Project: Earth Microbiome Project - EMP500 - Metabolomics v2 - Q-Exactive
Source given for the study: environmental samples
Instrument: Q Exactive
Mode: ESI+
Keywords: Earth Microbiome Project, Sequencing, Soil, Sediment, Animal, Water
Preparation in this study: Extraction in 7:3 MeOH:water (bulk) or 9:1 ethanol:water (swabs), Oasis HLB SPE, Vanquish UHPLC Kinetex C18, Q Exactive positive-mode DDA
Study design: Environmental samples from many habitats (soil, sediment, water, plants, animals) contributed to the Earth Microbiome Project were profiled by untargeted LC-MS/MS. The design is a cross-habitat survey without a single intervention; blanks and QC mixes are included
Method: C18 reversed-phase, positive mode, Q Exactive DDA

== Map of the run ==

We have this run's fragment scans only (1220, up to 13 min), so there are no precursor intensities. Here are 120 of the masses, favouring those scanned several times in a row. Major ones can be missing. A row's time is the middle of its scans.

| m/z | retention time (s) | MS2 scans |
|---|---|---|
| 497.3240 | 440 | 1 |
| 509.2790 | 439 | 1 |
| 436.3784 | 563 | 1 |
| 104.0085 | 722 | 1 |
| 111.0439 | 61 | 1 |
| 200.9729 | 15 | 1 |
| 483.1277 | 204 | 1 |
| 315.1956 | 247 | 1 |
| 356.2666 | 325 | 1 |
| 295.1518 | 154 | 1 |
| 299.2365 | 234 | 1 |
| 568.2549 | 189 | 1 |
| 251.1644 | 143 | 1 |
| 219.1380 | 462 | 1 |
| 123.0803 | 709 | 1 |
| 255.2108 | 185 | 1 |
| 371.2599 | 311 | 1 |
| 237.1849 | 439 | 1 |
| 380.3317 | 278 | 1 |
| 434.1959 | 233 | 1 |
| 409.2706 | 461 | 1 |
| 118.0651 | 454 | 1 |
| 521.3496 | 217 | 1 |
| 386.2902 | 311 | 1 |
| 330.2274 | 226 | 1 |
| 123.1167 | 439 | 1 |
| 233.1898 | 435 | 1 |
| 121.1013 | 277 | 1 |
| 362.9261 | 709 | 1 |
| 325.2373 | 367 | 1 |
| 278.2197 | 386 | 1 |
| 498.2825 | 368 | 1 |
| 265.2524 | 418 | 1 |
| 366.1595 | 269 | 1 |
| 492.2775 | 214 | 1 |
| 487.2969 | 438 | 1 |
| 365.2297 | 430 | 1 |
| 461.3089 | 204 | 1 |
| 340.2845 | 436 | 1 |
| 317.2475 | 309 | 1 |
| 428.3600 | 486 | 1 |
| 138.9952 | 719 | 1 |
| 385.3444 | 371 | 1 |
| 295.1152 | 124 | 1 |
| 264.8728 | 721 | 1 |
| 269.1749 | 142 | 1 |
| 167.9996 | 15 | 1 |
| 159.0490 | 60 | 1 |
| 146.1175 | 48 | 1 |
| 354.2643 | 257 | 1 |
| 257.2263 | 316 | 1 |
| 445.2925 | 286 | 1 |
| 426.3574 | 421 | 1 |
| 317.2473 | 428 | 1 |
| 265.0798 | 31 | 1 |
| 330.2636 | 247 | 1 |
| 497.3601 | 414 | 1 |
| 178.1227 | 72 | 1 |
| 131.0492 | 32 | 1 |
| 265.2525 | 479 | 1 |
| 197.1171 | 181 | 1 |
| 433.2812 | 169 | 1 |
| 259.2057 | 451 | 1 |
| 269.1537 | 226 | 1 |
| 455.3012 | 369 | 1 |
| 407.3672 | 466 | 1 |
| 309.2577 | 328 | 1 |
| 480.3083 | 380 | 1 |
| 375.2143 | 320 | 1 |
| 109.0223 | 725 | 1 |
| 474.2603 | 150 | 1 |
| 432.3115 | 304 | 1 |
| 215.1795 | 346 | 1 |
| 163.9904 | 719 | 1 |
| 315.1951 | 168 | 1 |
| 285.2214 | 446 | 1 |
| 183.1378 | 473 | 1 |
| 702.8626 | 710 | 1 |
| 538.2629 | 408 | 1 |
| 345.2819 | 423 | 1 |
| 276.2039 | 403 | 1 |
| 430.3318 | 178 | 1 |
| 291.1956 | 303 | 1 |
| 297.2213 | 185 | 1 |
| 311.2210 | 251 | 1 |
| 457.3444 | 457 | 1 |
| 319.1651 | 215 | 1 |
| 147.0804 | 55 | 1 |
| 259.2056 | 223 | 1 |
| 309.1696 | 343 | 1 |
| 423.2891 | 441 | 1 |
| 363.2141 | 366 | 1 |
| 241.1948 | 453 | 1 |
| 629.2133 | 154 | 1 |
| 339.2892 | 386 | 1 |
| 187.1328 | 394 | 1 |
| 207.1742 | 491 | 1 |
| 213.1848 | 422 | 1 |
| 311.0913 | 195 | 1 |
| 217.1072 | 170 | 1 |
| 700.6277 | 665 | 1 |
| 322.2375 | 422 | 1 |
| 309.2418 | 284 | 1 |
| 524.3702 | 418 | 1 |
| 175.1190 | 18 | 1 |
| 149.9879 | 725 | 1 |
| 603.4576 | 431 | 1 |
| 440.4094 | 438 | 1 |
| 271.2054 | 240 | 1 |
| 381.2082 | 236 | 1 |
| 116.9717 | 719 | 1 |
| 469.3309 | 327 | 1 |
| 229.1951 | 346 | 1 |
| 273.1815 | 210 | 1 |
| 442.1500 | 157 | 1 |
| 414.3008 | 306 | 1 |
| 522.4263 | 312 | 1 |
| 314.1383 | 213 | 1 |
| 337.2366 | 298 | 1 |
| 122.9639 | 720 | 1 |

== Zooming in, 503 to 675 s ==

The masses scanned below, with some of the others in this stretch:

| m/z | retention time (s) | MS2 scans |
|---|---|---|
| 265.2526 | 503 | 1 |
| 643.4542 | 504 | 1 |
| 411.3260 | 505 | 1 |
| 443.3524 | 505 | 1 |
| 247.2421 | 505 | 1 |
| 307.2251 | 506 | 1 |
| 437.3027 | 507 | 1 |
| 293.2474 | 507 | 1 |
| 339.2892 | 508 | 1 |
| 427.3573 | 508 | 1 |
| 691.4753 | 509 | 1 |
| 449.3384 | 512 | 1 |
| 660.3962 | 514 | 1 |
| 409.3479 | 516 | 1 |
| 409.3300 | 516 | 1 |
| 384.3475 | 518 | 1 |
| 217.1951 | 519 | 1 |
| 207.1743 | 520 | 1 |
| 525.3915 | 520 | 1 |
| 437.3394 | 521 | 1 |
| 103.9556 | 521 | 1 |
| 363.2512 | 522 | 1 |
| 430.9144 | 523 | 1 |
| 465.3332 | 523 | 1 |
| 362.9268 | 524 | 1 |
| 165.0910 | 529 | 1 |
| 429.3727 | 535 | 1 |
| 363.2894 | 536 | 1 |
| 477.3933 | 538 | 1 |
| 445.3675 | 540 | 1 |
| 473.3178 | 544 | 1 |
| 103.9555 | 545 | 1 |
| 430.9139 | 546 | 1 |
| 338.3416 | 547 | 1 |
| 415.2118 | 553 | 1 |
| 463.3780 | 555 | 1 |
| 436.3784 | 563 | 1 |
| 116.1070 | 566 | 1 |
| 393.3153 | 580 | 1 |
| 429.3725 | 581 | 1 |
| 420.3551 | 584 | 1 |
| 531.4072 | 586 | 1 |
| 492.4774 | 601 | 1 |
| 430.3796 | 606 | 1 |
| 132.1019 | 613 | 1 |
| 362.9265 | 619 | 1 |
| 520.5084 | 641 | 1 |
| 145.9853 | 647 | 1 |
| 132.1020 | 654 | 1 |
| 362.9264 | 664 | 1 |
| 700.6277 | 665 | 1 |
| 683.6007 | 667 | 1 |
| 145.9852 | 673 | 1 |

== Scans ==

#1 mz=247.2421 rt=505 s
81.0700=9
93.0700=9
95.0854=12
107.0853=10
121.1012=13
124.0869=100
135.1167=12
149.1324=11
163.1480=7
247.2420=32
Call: The ion is C18H31+. Some main peaks are unassigned, so the spectrum may be mixed.

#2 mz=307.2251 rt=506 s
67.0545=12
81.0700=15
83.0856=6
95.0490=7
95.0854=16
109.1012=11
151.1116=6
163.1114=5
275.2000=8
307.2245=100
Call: Losses from the precursor: CH4O to 275.2000. Small ions: 163.1114 C11H15O+, 151.1116 C10H15O+, 109.1012 C8H13+, 95.0854 C7H11+, 95.0490 C6H7O+, 83.0856 C6H11+, 81.0700 C6H9+, 67.0545 C5H7+. No formula scored well. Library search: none.

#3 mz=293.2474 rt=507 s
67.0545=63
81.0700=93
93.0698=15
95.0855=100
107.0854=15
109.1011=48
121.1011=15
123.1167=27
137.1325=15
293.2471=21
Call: Tentatively the lipid FA 18:3 methyl ester (C19H32O2, [M+H]+). Estimated probability 0.59.
Assigned peaks:
  67.0545 C5H7+
  81.0700 C6H9+
  93.0698 C7H9+
  95.0855 C7H11+
  107.0854 C8H11+
  109.1011 C8H13+
  123.1167 C9H15+
  137.1325 C10H17+
  293.2471 C19H33O2+ precursor

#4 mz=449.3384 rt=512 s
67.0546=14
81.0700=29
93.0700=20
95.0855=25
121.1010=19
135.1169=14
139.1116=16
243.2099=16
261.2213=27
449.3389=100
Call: Tentative composition C29H46NaO2+. Another ion of the same compound would help confirm this. Estimated probability 0.67.
Assigned peaks:
  67.0546 C5H7+
  81.0700 C6H9+
  93.0700 C7H9+
  95.0855 C7H11+
  139.1116 C9H15O+
  243.2099 C18H27+
  261.2213 C18H29O+
  449.3389 C29H46NaO2+ precursor

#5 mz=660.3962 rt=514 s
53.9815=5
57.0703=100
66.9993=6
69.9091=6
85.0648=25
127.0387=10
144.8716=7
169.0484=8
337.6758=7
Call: Small ions: 127.0387 C6H7O3+, 85.0648 C5H9O+, 57.0703 C4H9+. No formula scored well. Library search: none.

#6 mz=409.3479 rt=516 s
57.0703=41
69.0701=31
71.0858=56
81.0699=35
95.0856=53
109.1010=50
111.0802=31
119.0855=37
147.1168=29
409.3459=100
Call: Tentative composition C29H45O+. A better scan would help confirm this. Estimated probability 0.85.
Candidates, with the chance of each:
  Messagenin, CC(=O)C1CCC2(CO)CCC3(C)C(CCC4C5(C)CCC(O)C(C)(C)C5CCC43C)C12 as [M+H-2H2O]+: 0.11
  CC1CCC2(C=O)CCC3(C)C(=CCC4C5(C)CCC(O)C(C)(C)C5CCC43C)C2C1 as [M+H-H2O]+: 0.05
  CC1(C)CCC2(O)C(O)CC3(C)C(=CCC4C5(C)CCC(O)C(C)(C)C5CCC43C)C2C1 as [M+H-2H2O]+: 0.04
  other: 0.80
Assigned peaks:
  57.0703 C4H9+
  69.0701 C5H9+
  71.0858 C5H11+
  81.0699 C6H9+
  95.0856 C7H11+
  109.1010 C8H13+
  111.0802 C7H11O+
  119.0855 C9H11+
  409.3459 C29H45O+ precursor

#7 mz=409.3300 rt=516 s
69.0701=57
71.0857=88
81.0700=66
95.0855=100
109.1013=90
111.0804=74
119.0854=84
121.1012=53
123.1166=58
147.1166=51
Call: The ion is C25H45O4+. A better scan would help confirm this. Estimated probability 0.94.
Assigned peaks:
  69.0701 C5H9+
  71.0857 C5H11+
  81.0700 C6H9+
  95.0855 C7H11+
  109.1013 C8H13+
  111.0804 C7H11O+
  119.0854 C9H11+
  123.1166 C9H15+

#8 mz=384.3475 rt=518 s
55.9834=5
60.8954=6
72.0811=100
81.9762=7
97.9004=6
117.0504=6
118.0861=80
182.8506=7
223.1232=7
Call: Likely N-Stearoyl valine, CCCCCCCCCCCCCCCCCC(=O)NC(C(=O)O)C(C)C or a close isomer (C23H45NO3, [M+H]+). Estimated probability 0.72. Class: Carboxylic acids and derivatives.
Candidates for C23H45NO3 [M+H]+, with the chance of each:
  N-Stearoyl valine, CCCCCCCCCCCCCCCCCC(=O)NC(C(=O)O)C(C)C: 0.43
  2-(octadecanoylamino)pentanoic acid, CCCCCCCCCCCCCCCCCC(=O)NC(CCC)C(=O)O: 0.14
  other: 0.43
Assigned peaks:
  72.0811 C4H10N+
  118.0861 C5H12NO2+

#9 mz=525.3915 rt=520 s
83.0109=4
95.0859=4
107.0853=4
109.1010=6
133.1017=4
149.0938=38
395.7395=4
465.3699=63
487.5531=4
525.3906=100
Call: Likely formula C32H54O4 ([M+Na]+, ion C32H54NaO4+). Estimated probability 0.92. Class: Prenol lipids.
Candidates for C32H54O4 [M+Na]+, with the chance of each:
  cabraleadiol monoacetate, CC(=O)OC1CCC2(C)C(CCC3(C)C2CCC2C(C4(C)CCC(C(C)(C)O)O4)CCC23C)C1(C)C: 0.07
  3beta,16beta,20(R)-trihydroxydammar-24-ene acetate, CC(=O)OC1CCC2(C)C(CCC3(C)C2CCC2C(C(C)(O)CCC=C(C)C)C(O)CC23C)C1(C)C: 0.06
  CC(=O)OC1CC2C3(C)CCC(O)C(C)(C)C3CCC2(C)C2(C)CCC(C(C)(O)CCC=C(C)C)C12: 0.04
  25-Acetoxy-3b-hydroxy-20(S),24(R)-epoxydammarane, CC(=O)OC(C)(C)C1CCC(C)(C2CCC3(C)C2CCC2C4(C)CCC(O)C(C)(C)C4CCC23C)O1: 0.03
  other: 0.80
Assigned peaks:
  83.0109 C2H4NaO2+
  95.0859 C7H11+
  107.0853 C8H11+
  109.1010 C8H13+
  149.0938 C8H14NaO+
  465.3699 C30H50NaO2+ (loss of C2H4O2)
  525.3906 C32H54NaO4+ precursor

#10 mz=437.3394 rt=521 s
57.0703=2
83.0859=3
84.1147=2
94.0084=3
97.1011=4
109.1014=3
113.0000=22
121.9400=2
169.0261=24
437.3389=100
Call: Tentative composition C30H45O2+. A better scan would help confirm this.

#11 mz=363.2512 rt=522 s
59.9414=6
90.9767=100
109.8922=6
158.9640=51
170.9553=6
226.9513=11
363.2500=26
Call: The ion is C20H36NaO4+. Some main peaks are unassigned, so the spectrum may be mixed.

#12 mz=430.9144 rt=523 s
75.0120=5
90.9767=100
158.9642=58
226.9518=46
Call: Likely salt cluster ion. Estimated probability 0.84.

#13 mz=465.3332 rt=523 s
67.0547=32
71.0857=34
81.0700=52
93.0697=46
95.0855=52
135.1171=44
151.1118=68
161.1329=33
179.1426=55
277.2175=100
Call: Small ions: 161.1329 C12H17+, 151.1118 C10H15O+, 95.0855 C7H11+, 93.0697 C7H9+, 81.0700 C6H9+, 71.0857 C5H11+, 67.0547 C5H7+. No formula scored well. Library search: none.

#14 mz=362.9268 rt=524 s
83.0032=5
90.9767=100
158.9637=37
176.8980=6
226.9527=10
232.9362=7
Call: Likely salt cluster ion. Estimated probability 0.94.

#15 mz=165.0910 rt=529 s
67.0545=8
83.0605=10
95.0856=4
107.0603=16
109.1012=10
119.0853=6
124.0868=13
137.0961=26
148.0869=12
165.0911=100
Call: Likely formula C10H12O2 ([M+H]+, ion C10H13O2+). Estimated probability 0.71.
Candidates for C10H12O2 [M+H]+, with the chance of each:
  Duroquinone, CC1=C(C)C(=O)C(C)=C(C)C1=O: 0.37
  CC1=C2CCC(C)C=C2OC1=O: 0.04
  other: 0.59
Assigned peaks:
  67.0545 C5H7+ (loss of C5H6O2)
  95.0856 C7H11+ (loss of C3H2O2)
  109.1012 C8H13+ (loss of C2O2)
  119.0853 C9H11+ (loss of CH2O2)
  137.0961 C9H13O+ (loss of CO)
  165.0911 C10H13O2+ precursor

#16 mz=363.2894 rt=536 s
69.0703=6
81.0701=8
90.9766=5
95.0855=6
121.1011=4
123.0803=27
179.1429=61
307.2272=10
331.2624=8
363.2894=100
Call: [M+H]+ of C23H38O3; a weak lead is methyl 11-(3,4-dimethyl-5-pentylfuran-2-yl)undec-10-enoate, CCCCCc1oc(C=CCCCCCCCCC(=O)OC)c(C)c1C or something close to it. Estimated probability 0.56. Class: Fatty Acyls.
Assigned peaks:
  69.0703 C5H9+
  81.0701 C6H9+
  95.0855 C7H11+
  123.0803 C8H11O+
  179.1429 C12H19O+
  307.2272 C19H31O3+ (loss of C4H8)
  331.2624 C22H35O2+ (loss of CH4O)
  363.2894 C23H39O3+ precursor

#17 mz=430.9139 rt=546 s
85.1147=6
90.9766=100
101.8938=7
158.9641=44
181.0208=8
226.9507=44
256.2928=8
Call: Likely salt cluster ion. Estimated probability 0.84.

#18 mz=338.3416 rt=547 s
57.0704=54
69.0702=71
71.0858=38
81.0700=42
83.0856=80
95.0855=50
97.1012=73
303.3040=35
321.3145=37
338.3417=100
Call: Likely formula C22H43NO ([M+H]+, ion C22H44NO+). Estimated probability 0.95. Class: Fatty Acyls.
Assigned peaks:
  57.0704 C4H9+
  69.0702 C5H9+
  71.0858 C5H11+
  81.0700 C6H9+
  83.0856 C6H11+
  95.0855 C7H11+
  97.1012 C7H13+
  303.3040 C22H39+ (loss of H2O + NH3)
  321.3145 C22H41O+ (loss of NH3)
  338.3417 C22H44NO+ precursor

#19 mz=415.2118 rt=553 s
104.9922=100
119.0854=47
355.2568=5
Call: Tentative composition C24H31O6+. A better scan would help confirm this.

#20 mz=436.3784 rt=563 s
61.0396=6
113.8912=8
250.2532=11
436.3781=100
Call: Tentative composition C27H50NO3+.

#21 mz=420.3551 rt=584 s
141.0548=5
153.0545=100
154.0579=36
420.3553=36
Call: Tentative composition C27H47O3+. What was isolated is the M+1 isotope of that ion. Estimated probability 0.71.

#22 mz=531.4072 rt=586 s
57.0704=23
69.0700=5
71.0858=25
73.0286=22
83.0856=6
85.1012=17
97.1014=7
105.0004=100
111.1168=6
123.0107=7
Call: Likely CCCCCCCCCCCCOC(=O)CCSCCC(=O)OCCCCCCC(O)CCCCC or a close isomer (C30H58O5S, [M+H]+). Estimated probability 0.86. Class: Carboxylic acids and derivatives.
Assigned peaks:
  57.0704 C4H9+
  69.0700 C5H9+
  71.0858 C5H11+
  73.0286 C3H5O2+
  83.0856 C6H11+
  85.1012 C6H13+
  97.1014 C7H13+
  105.0004 C3H5O2S+
  111.1168 C8H15+
  123.0107 C3H7O3S+

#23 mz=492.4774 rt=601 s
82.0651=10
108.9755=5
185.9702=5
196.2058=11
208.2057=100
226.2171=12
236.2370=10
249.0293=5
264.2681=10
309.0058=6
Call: Likely the lipid Cer 32:1;O2 (C32H63NO3, [M+H-H2O]+). Estimated probability 0.73.
Assigned peaks:
  82.0651 C5H8N+
  196.2058 C13H26N+
  208.2057 C14H26N+
  226.2171 C14H28NO+
  236.2370 C16H30N+
  264.2681 C18H34N+

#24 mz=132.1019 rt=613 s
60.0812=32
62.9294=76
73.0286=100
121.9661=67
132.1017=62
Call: Likely formula C6H14NO2 ([M]+, ion C6H14NO2+).

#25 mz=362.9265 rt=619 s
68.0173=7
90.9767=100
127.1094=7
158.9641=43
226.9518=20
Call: Likely salt cluster ion. Estimated probability 0.80.

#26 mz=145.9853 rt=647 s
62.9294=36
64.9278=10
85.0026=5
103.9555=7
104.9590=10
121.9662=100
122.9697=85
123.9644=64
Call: Likely inorganic or metal-containing ion. Estimated probability 0.80.

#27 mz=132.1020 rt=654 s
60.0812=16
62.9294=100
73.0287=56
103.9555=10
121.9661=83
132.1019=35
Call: Likely formula C6H14NO2 ([M]+, ion C6H14NO2+). Some main peaks are unassigned, so the spectrum may be mixed.

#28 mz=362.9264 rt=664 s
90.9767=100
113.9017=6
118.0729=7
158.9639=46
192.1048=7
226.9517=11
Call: Likely salt cluster ion. Estimated probability 0.94.

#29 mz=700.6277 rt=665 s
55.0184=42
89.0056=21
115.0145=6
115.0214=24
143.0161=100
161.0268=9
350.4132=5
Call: Small ions: 55.0184 C3H3O+. Candidate ion formulas, none certain: C42H86NO4S+ 0.11. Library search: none.

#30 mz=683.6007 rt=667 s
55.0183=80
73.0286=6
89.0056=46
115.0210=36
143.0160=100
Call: Small ions: 73.0286 C3H5O2+, 55.0183 C3H3O+. Candidate ion formulas, none certain: C42H83O4S+ 0.11. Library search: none.

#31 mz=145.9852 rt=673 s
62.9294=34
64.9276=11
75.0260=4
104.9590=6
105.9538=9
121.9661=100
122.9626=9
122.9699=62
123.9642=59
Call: Likely inorganic or metal-containing ion. Estimated probability 0.80.

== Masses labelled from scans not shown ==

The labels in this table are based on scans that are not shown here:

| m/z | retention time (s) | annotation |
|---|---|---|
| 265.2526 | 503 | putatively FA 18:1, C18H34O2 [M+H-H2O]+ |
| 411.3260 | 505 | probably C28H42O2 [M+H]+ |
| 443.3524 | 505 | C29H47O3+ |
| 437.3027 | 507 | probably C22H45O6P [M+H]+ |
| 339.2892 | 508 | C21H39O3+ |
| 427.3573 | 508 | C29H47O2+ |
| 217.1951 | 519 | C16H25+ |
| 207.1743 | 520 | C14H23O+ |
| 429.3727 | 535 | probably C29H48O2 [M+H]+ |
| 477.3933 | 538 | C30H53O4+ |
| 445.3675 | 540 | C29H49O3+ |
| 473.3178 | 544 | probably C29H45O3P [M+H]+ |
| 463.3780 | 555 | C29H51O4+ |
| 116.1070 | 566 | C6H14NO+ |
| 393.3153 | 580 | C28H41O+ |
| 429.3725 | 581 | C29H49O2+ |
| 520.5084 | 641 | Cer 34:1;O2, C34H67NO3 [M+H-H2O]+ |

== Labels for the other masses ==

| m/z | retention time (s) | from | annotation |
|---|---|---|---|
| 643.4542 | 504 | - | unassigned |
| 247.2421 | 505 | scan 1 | probably C18H31+ (the spectrum may be mixed) |
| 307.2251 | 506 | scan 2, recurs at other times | unassigned (perhaps background, or a peak's tail) |
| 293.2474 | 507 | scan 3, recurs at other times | tentatively FA 18:3 methyl ester, C19H32O2 [M+H]+ (perhaps background, or a peak's tail) |
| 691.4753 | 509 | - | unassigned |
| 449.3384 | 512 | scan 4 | tentatively C29H46NaO2+ |
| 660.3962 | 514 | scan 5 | unassigned |
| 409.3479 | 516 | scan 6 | tentatively C29H45O+ |
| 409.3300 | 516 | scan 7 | probably C25H45O4+ |
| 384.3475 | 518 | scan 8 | likely N-Stearoyl valine or an isomer, C23H45NO3 [M+H]+ |
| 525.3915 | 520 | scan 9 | probably C32H54O4 [M+Na]+ |
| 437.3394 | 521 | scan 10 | tentatively C30H45O2+ |
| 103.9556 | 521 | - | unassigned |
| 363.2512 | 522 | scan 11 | probably C20H36NaO4+ (the spectrum may be mixed) |
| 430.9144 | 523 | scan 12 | probably a salt cluster ion |
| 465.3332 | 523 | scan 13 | unassigned |
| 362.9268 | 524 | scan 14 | probably a salt cluster ion |
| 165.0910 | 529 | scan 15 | probably C10H12O2 [M+H]+ |
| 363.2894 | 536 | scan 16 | tentatively methyl 11-(3,4-dimethyl-5-pentylfuran-2-yl)undec-10-enoate or an isomer, C23H38O3 [M+H]+ |
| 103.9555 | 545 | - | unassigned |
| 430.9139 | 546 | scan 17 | probably a salt cluster ion |
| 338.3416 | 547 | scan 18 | probably C22H43NO [M+H]+ |
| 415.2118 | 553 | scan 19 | tentatively C24H31O6+ |
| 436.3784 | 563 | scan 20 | tentatively C27H50NO3+ |
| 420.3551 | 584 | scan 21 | perhaps an isotope peak of C27H47O3+ |
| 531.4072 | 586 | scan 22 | likely CCCCCCCCCCCCOC(=O)CCSCCC(=O)OCCCCCCC(O)CCCCC or an isomer, C30H58O5S [M+H]+, usually a lab contaminant |
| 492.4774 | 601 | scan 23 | likely Cer 32:1;O2, C32H63NO3 [M+H-H2O]+ |
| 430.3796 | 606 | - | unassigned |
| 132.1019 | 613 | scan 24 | probably C6H14NO2 [M]+ |
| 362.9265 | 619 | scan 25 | probably a salt cluster ion |
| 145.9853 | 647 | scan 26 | probably an inorganic or metal-containing ion |
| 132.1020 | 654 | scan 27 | probably C6H14NO2 [M]+ (the spectrum may be mixed) |
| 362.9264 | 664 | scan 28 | probably a salt cluster ion |
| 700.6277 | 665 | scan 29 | unassigned |
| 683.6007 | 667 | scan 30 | unassigned |
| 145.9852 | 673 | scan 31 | probably an inorganic or metal-containing ion |